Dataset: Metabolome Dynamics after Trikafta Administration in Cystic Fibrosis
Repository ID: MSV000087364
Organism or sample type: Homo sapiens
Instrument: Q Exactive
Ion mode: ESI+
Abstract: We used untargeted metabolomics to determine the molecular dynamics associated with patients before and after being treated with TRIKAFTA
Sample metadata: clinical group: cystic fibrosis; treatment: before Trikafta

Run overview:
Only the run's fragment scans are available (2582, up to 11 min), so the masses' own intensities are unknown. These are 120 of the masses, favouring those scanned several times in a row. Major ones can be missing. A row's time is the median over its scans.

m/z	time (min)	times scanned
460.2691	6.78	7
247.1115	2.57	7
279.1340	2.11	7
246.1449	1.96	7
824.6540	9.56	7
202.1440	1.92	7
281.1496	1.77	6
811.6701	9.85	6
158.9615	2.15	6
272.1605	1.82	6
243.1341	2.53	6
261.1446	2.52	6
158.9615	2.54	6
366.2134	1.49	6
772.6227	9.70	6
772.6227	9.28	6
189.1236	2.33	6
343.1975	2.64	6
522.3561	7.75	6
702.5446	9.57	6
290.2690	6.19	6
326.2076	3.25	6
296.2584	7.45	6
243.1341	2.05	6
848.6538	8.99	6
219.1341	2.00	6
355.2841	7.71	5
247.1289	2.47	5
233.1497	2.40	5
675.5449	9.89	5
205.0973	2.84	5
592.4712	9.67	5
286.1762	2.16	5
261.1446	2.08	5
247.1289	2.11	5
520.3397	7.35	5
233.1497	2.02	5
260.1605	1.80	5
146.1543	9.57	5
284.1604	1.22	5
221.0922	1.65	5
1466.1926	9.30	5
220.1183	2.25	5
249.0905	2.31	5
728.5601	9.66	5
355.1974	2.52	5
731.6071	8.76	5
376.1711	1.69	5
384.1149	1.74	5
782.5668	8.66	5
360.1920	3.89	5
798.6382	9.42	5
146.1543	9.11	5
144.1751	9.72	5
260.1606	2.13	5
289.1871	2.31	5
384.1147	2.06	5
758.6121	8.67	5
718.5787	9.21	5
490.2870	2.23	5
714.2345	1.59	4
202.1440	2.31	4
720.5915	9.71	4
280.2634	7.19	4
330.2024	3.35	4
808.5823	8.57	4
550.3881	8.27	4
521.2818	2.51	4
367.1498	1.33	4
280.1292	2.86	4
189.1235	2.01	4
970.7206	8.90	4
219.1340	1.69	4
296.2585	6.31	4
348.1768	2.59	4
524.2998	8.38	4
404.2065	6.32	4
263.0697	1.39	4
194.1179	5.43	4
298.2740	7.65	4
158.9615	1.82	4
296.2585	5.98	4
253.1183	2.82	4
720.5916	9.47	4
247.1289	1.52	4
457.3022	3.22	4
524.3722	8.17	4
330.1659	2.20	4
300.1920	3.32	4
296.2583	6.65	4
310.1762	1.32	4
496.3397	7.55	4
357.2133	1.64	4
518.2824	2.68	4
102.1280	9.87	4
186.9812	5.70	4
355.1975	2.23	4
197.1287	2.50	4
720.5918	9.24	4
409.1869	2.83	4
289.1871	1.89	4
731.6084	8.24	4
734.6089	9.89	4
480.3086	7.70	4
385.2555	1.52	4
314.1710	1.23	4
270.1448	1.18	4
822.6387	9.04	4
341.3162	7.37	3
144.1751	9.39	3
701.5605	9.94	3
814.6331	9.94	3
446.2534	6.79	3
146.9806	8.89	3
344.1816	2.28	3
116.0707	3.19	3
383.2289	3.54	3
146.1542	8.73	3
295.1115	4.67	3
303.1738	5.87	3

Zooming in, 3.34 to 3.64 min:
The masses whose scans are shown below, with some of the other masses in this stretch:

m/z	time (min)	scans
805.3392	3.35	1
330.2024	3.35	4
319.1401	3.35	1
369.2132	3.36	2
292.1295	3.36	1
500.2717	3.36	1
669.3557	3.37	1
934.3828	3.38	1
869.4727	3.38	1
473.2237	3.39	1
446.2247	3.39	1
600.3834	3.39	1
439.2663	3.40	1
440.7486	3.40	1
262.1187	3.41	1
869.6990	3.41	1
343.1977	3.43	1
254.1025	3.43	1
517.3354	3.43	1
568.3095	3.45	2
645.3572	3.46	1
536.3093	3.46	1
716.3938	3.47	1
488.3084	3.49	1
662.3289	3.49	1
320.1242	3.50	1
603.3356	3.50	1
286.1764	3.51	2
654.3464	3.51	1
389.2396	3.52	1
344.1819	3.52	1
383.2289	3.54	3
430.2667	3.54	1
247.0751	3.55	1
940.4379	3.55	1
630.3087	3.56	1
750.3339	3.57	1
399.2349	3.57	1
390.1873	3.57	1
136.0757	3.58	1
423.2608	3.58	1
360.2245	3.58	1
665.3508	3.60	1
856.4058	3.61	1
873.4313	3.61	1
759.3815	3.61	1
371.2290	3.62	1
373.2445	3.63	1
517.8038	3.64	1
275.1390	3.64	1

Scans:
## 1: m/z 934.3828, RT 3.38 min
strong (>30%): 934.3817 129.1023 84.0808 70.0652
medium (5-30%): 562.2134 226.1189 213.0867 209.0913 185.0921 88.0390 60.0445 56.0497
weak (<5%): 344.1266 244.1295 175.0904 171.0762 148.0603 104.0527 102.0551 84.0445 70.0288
Low-mass fragments fit 129.1023 C6H13N2O+, 88.0390 C3H6NO2+, 84.0808 C5H10N+, 70.0652 C4H8N+, 60.0445 C2H6NO+, 56.0497 C3H6N+. Commonly read as 84.0808 (lysine or pipecolate immonium), 70.0652 (proline immonium), though other structures fit.

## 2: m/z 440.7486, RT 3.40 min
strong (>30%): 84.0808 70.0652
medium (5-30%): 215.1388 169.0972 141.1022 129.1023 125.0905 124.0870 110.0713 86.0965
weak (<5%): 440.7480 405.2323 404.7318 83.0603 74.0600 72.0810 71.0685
Low-mass fragments fit 169.0972 C8H13N2O2+, 141.1022 C7H13N2O+, 129.1023 C6H13N2O+, 124.0870 C6H10N3+, 110.0713 C5H8N3+, 86.0965 C5H12N+, 84.0808 C5H10N+, 70.0652 C4H8N+. Commonly read as 110.0713 (histidine immonium), 84.0808 (lysine or pipecolate immonium), 70.0652 (proline immonium), though other structures fit.

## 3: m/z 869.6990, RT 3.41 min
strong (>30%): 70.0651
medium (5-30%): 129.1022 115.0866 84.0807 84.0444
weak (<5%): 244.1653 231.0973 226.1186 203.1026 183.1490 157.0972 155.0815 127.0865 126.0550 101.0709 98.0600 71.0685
Low-mass fragments fit 129.1022 C6H13N2O+, 115.0866 C5H11N2O+, 84.0807 C5H10N+, 84.0444 C4H6NO+, 70.0651 C4H8N+. Commonly read as 70.0651 (proline immonium), though other structures fit.

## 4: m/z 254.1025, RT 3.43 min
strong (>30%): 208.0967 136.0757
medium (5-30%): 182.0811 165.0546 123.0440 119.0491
Tentatively N-Lactoyl-tyrosine (N-Lac-Tyr), CC(O)C(=O)NC(Cc1ccc(O)cc1)C(=O)O (C12H15NO5, [M+H]+). Confidence 0.64. Class: Carboxylic acids and derivatives.
Peak assignments: 119.0491 = C8H7O+; 123.0440 = C7H7O2+; 136.0757 = C8H10NO+; 165.0546 = C9H9O3+ (C3H7NO2 lost); 182.0811 = C9H12NO3+ (C3H4O2 lost); 208.0967 = C11H14NO3+ (CH2O2 lost)
Structure candidates for C12H15NO5 [M+H]+, most likely first: N-Lactoyl-tyrosine (N-Lac-Tyr), CC(O)C(=O)NC(Cc1ccc(O)cc1)C(=O)O 0.64; other 0.36

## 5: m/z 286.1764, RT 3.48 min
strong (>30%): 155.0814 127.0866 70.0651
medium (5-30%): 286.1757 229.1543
Likely formula C13H23N3O4 ([M+H]+, ion C13H24N3O4+). Confidence 0.98.
Peak assignments: 70.0651 = C4H8N+; 127.0866 = C6H11N2O+; 155.0814 = C7H11N2O2+; 229.1543 = C11H21N2O3+ (C2H3NO lost); 286.1757 = precursor
Structure candidates for C13H23N3O4 [M+H]+, most likely first: Gly-Pro-Ile, CCC(C)C(NC(=O)C1CCCN1C(=O)CN)C(=O)O 0.16; Gly-Pro-Leu, CC(C)CC(NC(=O)C1CCCN1C(=O)CN)C(=O)O 0.10; other 0.74

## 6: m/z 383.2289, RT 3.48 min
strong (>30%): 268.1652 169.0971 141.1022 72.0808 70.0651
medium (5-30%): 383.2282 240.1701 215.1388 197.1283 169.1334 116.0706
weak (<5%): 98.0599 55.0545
Likely formula C18H30N4O5 ([M+H]+, ion C18H31N4O5+). Confidence 0.99. Class: Polypeptides.
Peak assignments: 70.0651 = C4H8N+; 72.0808 = C4H10N+; 116.0706 = C5H10NO2+; 141.1022 = C7H13N2O+; 169.0971 = C8H13N2O2+; 169.1334 = C9H17N2O+; 197.1283 = C10H17N2O2+; 215.1388 = C10H19N2O3+; 240.1701 = C12H22N3O2+; 268.1652 = C13H22N3O3+; 383.2282 = precursor
Structure candidates for C18H30N4O5 [M+H]+, most likely first: CC(N)C(=O)N1CCCC1C(=O)NC(C(=O)N1CCCC1C(=O)O)C(C)C (in silico) 0.20; other 0.80

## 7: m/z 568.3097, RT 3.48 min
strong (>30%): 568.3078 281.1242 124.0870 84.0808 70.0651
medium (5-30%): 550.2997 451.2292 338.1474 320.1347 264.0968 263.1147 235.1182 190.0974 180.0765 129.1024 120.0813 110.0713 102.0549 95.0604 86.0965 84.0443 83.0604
Likely formula C25H41N7O8 ([M+H]+, ion C25H42N7O8+). Confidence 0.89. Class: Polypeptides. This scan alone may not settle the call.
Peak assignments: 70.0651 = C4H8N+; 83.0604 = C4H7N2+; 84.0443 = C4H6NO+; 84.0808 = C5H10N+; 86.0965 = C5H12N+; 95.0604 = C5H7N2+; 102.0549 = C4H8NO2+; 110.0713 = C5H8N3+; 120.0813 = C8H10N+; 124.0870 = C6H10N3+; 129.1024 = C6H13N2O+; 180.0765 = C8H10N3O2+; 190.0974 = C10H12N3O+; 263.1147 = C12H15N4O3+; 451.2292 = C20H31N6O6+; 550.2997 = C25H40N7O7+ (H2O lost); 568.3078 = precursor

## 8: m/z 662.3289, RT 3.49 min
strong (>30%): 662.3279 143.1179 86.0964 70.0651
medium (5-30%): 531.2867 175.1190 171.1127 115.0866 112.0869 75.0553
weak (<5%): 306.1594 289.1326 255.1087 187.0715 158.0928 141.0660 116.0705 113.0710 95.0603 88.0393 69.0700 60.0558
Low-mass fragments fit 143.1179 C7H15N2O+, 141.0660 C6H9N2O2+, 116.0705 C5H10NO2+, 115.0866 C5H11N2O+, 113.0710 C5H9N2O+, 112.0869 C5H10N3+, 95.0603 C5H7N2+, 88.0393 C3H6NO2+, 86.0964 C5H12N+, 75.0553 C2H7N2O+, 70.0651 C4H8N+, 69.0700 C5H9+. Commonly read as 86.0964 (leucine or isoleucine immonium), 70.0651 (proline immonium), though other structures fit.

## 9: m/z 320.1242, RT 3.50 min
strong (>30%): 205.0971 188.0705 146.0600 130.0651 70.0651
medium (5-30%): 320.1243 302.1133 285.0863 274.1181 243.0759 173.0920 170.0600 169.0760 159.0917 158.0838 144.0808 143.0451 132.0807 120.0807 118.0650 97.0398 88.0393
Tentatively aspartyltryptophan, NC(CC(=O)O)C(=O)NC(Cc1c[nH]c2ccccc12)C(=O)O or a related isomer (C15H17N3O5, [M+H]+). Confidence 0.70. Class: Carboxylic acids and derivatives.
Peak assignments: 70.0651 = C4H8N+; 88.0393 = C3H6NO2+; 97.0398 = C4H5N2O+; 118.0650 = C8H8N+; 120.0807 = C8H10N+; 130.0651 = C9H8N+; 132.0807 = C9H10N+; 143.0451 = C5H7N2O3+; 144.0808 = C10H10N+; 146.0600 = C9H8NO+; 159.0917 = C10H11N2+; 169.0760 = C11H9N2+; 170.0600 = C11H8NO+; 173.0920 = C7H13N2O3+; 188.0705 = C11H10NO2+; 205.0971 = C11H13N2O2+; 243.0759 = C13H11N2O3+ (C2H7NO2 lost); 274.1181 = C14H16N3O3+ (CH2O2 lost); 285.0863 = C15H13N2O4+ (H2O + NH3 lost); 302.1133 = C15H16N3O4+ (H2O lost); 320.1243 = precursor

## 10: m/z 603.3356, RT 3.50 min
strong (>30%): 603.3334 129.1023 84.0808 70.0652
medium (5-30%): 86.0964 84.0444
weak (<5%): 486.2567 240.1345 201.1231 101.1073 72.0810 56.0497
Likely formula C26H46N6O10 ([M+H]+, ion C26H47N6O10+). Confidence 0.94.
Peak assignments: 70.0652 = C4H8N+; 84.0444 = C4H6NO+; 84.0808 = C5H10N+; 86.0964 = C5H12N+; 129.1023 = C6H13N2O+; 201.1231 = C9H17N2O3+; 240.1345 = C11H18N3O3+; 603.3334 = precursor

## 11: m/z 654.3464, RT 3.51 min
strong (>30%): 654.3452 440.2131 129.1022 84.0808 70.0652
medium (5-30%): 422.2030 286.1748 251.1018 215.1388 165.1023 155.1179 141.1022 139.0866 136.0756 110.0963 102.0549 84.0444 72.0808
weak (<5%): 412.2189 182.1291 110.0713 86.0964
Likely formula C29H47N7O10 ([M+H]+, ion C29H48N7O10+). Confidence 0.94.
Peak assignments: 70.0652 = C4H8N+; 72.0808 = C4H10N+; 84.0444 = C4H6NO+; 84.0808 = C5H10N+; 86.0964 = C5H12N+; 102.0549 = C4H8NO2+; 110.0713 = C5H8N3+; 110.0963 = C7H12N+; 129.1022 = C6H13N2O+; 136.0756 = C8H10NO+; 139.0866 = C7H11N2O+; 141.1022 = C7H13N2O+; 155.1179 = C8H15N2O+; 165.1023 = C9H13N2O+; 182.1291 = C9H16N3O+; 215.1388 = C10H19N2O3+; 251.1018 = C12H15N2O4+; 440.2131 = C19H30N5O7+; 654.3452 = precursor
Structure candidates for C29H47N7O10 [M+H]+, most likely first: CC(NC(=O)C(CCCCN)NC(=O)C(CCC(=O)O)NC(=O)C1CCC(=O)N1)C(=O)N1CCCC1C(=O)NC(C(=O)O)C(C)C (in silico) 0.19; other 0.81

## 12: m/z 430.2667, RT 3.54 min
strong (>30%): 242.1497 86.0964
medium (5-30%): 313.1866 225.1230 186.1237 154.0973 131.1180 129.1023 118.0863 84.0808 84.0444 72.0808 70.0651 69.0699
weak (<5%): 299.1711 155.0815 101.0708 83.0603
Likely formula C19H35N5O6 ([M+H]+, ion C19H36N5O6+). Confidence 0.98.
Peak assignments: 69.0699 = C5H9+; 70.0651 = C4H8N+; 72.0808 = C4H10N+; 84.0444 = C4H6NO+; 84.0808 = C5H10N+; 86.0964 = C5H12N+; 118.0863 = C5H12NO2+; 129.1023 = C6H13N2O+; 131.1180 = C6H15N2O+; 154.0973 = C7H12N3O+; 186.1237 = C8H16N3O2+; 225.1230 = C11H17N2O3+; 242.1497 = C11H20N3O3+; 313.1866 = C14H25N4O4+
Structure candidates for C19H35N5O6 [M+H]+, most likely first: CC(C)CC(N)C(=O)NC(CCC(N)=O)C(=O)NC(C)C(=O)NC(C(=O)O)C(C)C 0.24; CCC(C)C(N)C(=O)NC(CCC(N)=O)C(=O)NC(C)C(=O)NC(C(=O)O)C(C)C (in silico) 0.15; other 0.61

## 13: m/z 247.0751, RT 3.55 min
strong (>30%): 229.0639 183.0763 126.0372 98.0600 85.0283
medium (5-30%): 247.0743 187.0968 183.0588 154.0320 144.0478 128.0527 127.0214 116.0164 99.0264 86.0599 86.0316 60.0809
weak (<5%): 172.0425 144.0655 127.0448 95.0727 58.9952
Likely formula C9H14N2O4S ([M+H]+, ion C9H15N2O4S+). Confidence 0.79.
Peak assignments: 58.9952 = C2H3S+; 60.0809 = C3H10N+; 85.0283 = C4H5O2+; 86.0599 = C4H8NO+; 98.0600 = C5H8NO+; 99.0264 = C5H7S+; 116.0164 = C4H6NOS+; 126.0372 = C6H8NS+; 127.0214 = C6H7OS+; 128.0527 = C6H10NS+; 144.0478 = C6H10NOS+; 154.0320 = C7H8NOS+ (C2H7NO3 lost); 172.0425 = C7H10NO2S+ (C2H5NO2 lost); 183.0588 = C8H11N2OS+ (CH2O2 + H2O lost); 183.0763 = C8H11N2O3+ (CH4OS lost); 187.0968 = C9H15O4+ (N2S lost); 229.0639 = C9H13N2O3S+ (H2O lost); 247.0743 = precursor

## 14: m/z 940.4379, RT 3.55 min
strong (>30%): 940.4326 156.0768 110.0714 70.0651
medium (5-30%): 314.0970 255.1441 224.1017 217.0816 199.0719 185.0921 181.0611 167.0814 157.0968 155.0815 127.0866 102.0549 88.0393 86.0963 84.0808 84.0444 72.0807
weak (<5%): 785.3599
Low-mass fragments fit 167.0814 C8H11N2O2+, 156.0768 C6H10N3O2+, 155.0815 C7H11N2O2+, 127.0866 C6H11N2O+, 110.0714 C5H8N3+, 102.0549 C4H8NO2+, 88.0393 C3H6NO2+, 86.0963 C5H12N+, 84.0808 C5H10N+, 84.0444 C4H6NO+, 72.0807 C4H10N+, 70.0651 C4H8N+. Commonly read as 110.0714 (histidine immonium), 70.0651 (proline immonium), though other structures fit.

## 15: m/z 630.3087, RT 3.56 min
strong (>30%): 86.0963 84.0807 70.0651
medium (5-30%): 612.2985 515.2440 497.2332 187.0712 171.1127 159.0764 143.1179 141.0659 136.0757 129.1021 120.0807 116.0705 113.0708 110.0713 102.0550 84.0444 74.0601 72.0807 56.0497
Likely formula C26H43N7O11 ([M+H]+, ion C26H44N7O11+). Confidence 0.93.
Peak assignments: 56.0497 = C3H6N+; 70.0651 = C4H8N+; 72.0807 = C4H10N+; 74.0601 = C3H8NO+; 84.0444 = C4H6NO+; 84.0807 = C5H10N+; 86.0963 = C5H12N+; 102.0550 = C4H8NO2+; 110.0713 = C5H8N3+; 113.0708 = C5H9N2O+; 116.0705 = C5H10NO2+; 120.0807 = C8H10N+; 129.1021 = C6H13N2O+; 136.0757 = C8H10NO+; 141.0659 = C6H9N2O2+; 143.1179 = C7H15N2O+; 159.0764 = C6H11N2O3+; 171.1127 = C8H15N2O2+; 187.0712 = C7H11N2O4+; 515.2440 = C21H35N6O9+; 612.2985 = C26H42N7O10+ (H2O lost)

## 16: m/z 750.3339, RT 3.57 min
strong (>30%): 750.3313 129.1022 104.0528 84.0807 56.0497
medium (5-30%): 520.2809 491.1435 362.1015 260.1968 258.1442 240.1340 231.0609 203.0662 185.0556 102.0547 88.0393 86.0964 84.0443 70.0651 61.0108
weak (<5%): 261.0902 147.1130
Likely formula C30H51N7O13S ([M+H]+, ion C30H52N7O13S+). Confidence 0.97. Class: Polypeptides.
Peak assignments: 56.0497 = C3H6N+; 61.0108 = C2H5S+; 70.0651 = C4H8N+; 84.0443 = C4H6NO+; 84.0807 = C5H10N+; 86.0964 = C5H12N+; 88.0393 = C3H6NO2+; 102.0547 = C4H8NO2+; 104.0528 = C4H10NS+; 129.1022 = C6H13N2O+; 147.1130 = C6H15N2O2+; 185.0556 = C7H9N2O4+; 203.0662 = C7H11N2O5+; 231.0609 = C8H11N2O6+; 240.1340 = C11H18N3O3+; 258.1442 = C11H20N3O4+; 260.1968 = C12H26N3O3+; 491.1435 = C18H27N4O10S+; 750.3313 = precursor

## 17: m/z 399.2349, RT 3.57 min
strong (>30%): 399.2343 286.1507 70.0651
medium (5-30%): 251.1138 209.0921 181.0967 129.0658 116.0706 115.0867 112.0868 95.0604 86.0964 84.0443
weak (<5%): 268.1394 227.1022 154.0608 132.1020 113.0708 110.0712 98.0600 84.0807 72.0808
Reads as magnesium adduct ion (MgC18H35N2O6+). Confidence 0.51.

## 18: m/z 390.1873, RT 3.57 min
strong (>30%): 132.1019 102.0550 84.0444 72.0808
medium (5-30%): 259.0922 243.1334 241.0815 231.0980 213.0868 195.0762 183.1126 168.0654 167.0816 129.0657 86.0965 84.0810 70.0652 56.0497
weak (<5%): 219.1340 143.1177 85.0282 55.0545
Tentatively Glu-Glu-Leu, CC(C)CC(NC(=O)C(CCC(=O)O)NC(=O)C(N)CCC(=O)O)C(=O)O or a related isomer (C16H27N3O8, [M+H]+). Confidence 0.52.
Peak assignments: 55.0545 = C4H7+; 56.0497 = C3H6N+; 70.0652 = C4H8N+; 72.0808 = C4H10N+; 84.0444 = C4H6NO+; 84.0810 = C5H10N+; 86.0965 = C5H12N+; 102.0550 = C4H8NO2+; 129.0657 = C5H9N2O2+; 132.1019 = C6H14NO2+; 143.1177 = C7H15N2O+; 167.0816 = C8H11N2O2+; 168.0654 = C8H10NO3+; 183.1126 = C9H15N2O2+; 195.0762 = C9H11N2O3+; 213.0868 = C9H13N2O4+; 219.1340 = C9H19N2O4+; 231.0980 = C9H15N2O5+; 241.0815 = C10H13N2O5+; 243.1334 = C11H19N2O4+; 259.0922 = C10H15N2O6+
Structure candidates for C16H27N3O8 [M+H]+, most likely first: Glu-Glu-Leu, CC(C)CC(NC(=O)C(CCC(=O)O)NC(=O)C(N)CCC(=O)O)C(=O)O 0.29; Glu-Glu-Ile, CCC(C)C(NC(=O)C(CCC(=O)O)NC(=O)C(N)CCC(=O)O)C(=O)O 0.05; other 0.66

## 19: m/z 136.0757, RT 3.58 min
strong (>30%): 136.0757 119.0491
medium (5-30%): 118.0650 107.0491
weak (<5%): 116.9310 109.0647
Composition C8H10NO+; not identified further. Possibly formed in the source. Confidence 0.92.
Peak assignments: 107.0491 = C7H7O+ (CH3N lost); 109.0647 = C7H9O+ (HCN lost); 118.0650 = C8H8N+ (H2O lost); 119.0491 = C8H7O+ (NH3 lost); 136.0757 = precursor

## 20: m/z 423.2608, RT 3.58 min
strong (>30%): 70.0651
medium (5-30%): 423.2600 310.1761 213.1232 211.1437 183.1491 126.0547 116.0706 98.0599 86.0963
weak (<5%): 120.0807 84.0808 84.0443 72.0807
Likely formula C21H34N4O5 ([M+H]+, ion C21H35N4O5+). Confidence 0.99. Class: Polypeptides.
Peak assignments: 70.0651 = C4H8N+; 84.0808 = C5H10N+; 86.0963 = C5H12N+; 98.0599 = C5H8NO+; 116.0706 = C5H10NO2+; 120.0807 = C8H10N+; 126.0547 = C6H8NO2+; 183.1491 = C10H19N2O+; 211.1437 = C11H19N2O2+; 213.1232 = C10H17N2O3+; 310.1761 = C15H24N3O4+; 423.2600 = precursor
Structure candidates for C21H34N4O5 [M+H]+, most likely first: CC(C)CC(N)C(=O)N1CCCC1C(=O)N1CCCC1C(=O)N1CCCC1C(=O)O (in silico) 0.12; CCC(C)C(N)C(=O)N1CCCC1C(=O)N1CCCC1C(=O)N1CCCC1C(=O)O (in silico) 0.09; other 0.79

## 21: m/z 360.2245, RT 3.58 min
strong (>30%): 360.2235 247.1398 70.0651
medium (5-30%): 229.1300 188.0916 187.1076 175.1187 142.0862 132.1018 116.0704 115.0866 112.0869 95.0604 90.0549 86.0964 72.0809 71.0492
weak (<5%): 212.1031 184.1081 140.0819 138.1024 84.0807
Likely formula C15H29N5O5 ([M+H]+, ion C15H30N5O5+). Confidence 0.96.
Peak assignments: 70.0651 = C4H8N+; 71.0492 = C4H7O+; 72.0809 = C4H10N+; 84.0807 = C5H10N+; 86.0964 = C5H12N+; 90.0549 = C3H8NO2+; 95.0604 = C5H7N2+; 112.0869 = C5H10N3+; 115.0866 = C5H11N2O+; 116.0704 = C5H10NO2+; 132.1018 = C6H14NO2+; 138.1024 = C7H12N3+; 140.0819 = C6H10N3O+; 142.0862 = C7H12NO2+; 175.1187 = C6H15N4O2+; 184.1081 = C8H14N3O2+; 187.1076 = C8H15N2O3+; 188.0916 = C8H14NO4+; 212.1031 = C9H14N3O3+; 229.1300 = C9H17N4O3+; 247.1398 = C9H19N4O4+; 360.2235 = precursor

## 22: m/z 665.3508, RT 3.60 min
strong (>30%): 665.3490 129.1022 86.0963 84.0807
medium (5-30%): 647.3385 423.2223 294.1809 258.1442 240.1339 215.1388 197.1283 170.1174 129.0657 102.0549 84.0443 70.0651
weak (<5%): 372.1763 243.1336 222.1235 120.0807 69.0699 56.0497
Likely formula C31H48N6O10 ([M+H]+, ion C31H49N6O10+). Confidence 1.00. Class: Carboxylic acids and derivatives.
Peak assignments: 69.0699 = C5H9+; 70.0651 = C4H8N+; 84.0443 = C4H6NO+; 84.0807 = C5H10N+; 86.0963 = C5H12N+; 102.0549 = C4H8NO2+; 129.0657 = C5H9N2O2+; 129.1022 = C6H13N2O+; 170.1174 = C9H16NO2+; 197.1283 = C10H17N2O2+; 215.1388 = C10H19N2O3+; 240.1339 = C11H18N3O3+; 258.1442 = C11H20N3O4+; 294.1809 = C15H24N3O3+; 372.1763 = C16H26N3O7+; 647.3385 = C31H47N6O9+ (H2O lost); 665.3490 = precursor
Structure candidates for C31H48N6O10 [M+H]+, most likely first: CCC(C)C(NC(=O)C(N)CCC(=O)O)C(=O)NC(CCC(=O)O)C(=O)NC(CCCCN)C(=O)NC(Cc1ccccc1)C(=O)O (in silico) 0.21; other 0.79

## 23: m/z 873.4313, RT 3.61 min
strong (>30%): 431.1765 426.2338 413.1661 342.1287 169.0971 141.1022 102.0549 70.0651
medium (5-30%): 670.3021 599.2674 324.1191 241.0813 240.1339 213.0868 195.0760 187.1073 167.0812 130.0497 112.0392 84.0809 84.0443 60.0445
Low-mass fragments fit 169.0971 C8H13N2O2+, 141.1022 C7H13N2O+, 130.0497 C5H8NO3+, 112.0392 C5H6NO2+, 102.0549 C4H8NO2+, 84.0809 C5H10N+, 84.0443 C4H6NO+, 70.0651 C4H8N+, 60.0445 C2H6NO+. Commonly read as 84.0443 (glutamate or glutamine fragment), 70.0651 (proline immonium), though other structures fit.

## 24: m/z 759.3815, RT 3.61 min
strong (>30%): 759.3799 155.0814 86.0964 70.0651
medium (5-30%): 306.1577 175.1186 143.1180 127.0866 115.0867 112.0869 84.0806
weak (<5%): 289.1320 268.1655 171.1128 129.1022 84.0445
Low-mass fragments fit 155.0814 C7H11N2O2+, 143.1180 C7H15N2O+, 127.0866 C6H11N2O+, 115.0867 C5H11N2O+, 112.0869 C5H10N3+, 86.0964 C5H12N+, 84.0806 C5H10N+, 70.0651 C4H8N+. Commonly read as 86.0964 (leucine or isoleucine immonium), 70.0651 (proline immonium), though other structures fit. Tentative formulas, best first: C38H55N4O12+, score 0.24.

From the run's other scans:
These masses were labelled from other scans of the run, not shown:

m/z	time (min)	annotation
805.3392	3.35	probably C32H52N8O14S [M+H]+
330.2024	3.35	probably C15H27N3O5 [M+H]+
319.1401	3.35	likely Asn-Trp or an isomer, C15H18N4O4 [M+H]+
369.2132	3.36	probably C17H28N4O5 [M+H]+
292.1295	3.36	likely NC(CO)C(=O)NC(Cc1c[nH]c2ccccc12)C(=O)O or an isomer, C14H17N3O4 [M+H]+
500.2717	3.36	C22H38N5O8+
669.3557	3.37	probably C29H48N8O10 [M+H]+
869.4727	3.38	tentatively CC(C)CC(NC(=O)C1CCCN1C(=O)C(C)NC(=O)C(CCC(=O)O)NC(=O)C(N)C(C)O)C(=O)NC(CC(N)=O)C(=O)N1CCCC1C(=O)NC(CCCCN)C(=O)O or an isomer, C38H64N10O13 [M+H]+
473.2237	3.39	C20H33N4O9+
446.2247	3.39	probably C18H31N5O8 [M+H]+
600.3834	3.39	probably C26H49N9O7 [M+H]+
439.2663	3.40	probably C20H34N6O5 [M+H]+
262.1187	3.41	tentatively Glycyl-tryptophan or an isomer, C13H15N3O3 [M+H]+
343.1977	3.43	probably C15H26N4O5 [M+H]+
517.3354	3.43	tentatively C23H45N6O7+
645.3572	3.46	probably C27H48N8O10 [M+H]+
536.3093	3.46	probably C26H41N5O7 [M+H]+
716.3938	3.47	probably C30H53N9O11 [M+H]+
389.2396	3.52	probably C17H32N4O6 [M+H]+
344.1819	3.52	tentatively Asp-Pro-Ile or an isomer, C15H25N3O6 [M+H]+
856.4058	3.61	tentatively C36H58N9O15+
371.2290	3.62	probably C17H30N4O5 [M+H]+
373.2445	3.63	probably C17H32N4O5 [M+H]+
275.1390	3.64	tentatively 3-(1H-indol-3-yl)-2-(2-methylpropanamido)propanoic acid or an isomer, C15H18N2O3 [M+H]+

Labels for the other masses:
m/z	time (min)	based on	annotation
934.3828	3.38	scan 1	not assigned
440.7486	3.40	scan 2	not assigned
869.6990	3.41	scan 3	not assigned
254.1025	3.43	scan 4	tentatively N-Lactoyl-tyrosine (N-Lac-Tyr), C12H15NO5 [M+H]+
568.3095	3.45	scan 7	probably C25H41N7O8 [M+H]+
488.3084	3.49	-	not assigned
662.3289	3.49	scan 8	not assigned
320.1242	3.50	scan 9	tentatively aspartyltryptophan or an isomer, C15H17N3O5 [M+H]+
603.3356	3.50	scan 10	probably C26H46N6O10 [M+H]+
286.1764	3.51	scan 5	probably C13H23N3O4 [M+H]+
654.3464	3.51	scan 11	probably C29H47N7O10 [M+H]+
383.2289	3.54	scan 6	probably C18H30N4O5 [M+H]+
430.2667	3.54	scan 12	probably C19H35N5O6 [M+H]+
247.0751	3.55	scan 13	probably C9H14N2O4S [M+H]+
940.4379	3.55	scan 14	not assigned
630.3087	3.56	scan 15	probably C26H43N7O11 [M+H]+
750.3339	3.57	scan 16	probably C30H51N7O13S [M+H]+
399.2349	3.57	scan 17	probably a magnesium adduct ion
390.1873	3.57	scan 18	tentatively Glu-Glu-Leu or an isomer, C16H27N3O8 [M+H]+
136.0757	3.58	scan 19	C8H10NO+
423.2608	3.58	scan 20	probably C21H34N4O5 [M+H]+
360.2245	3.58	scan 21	probably C15H29N5O5 [M+H]+
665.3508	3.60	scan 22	probably C31H48N6O10 [M+H]+
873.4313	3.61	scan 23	not assigned
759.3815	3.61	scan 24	not assigned
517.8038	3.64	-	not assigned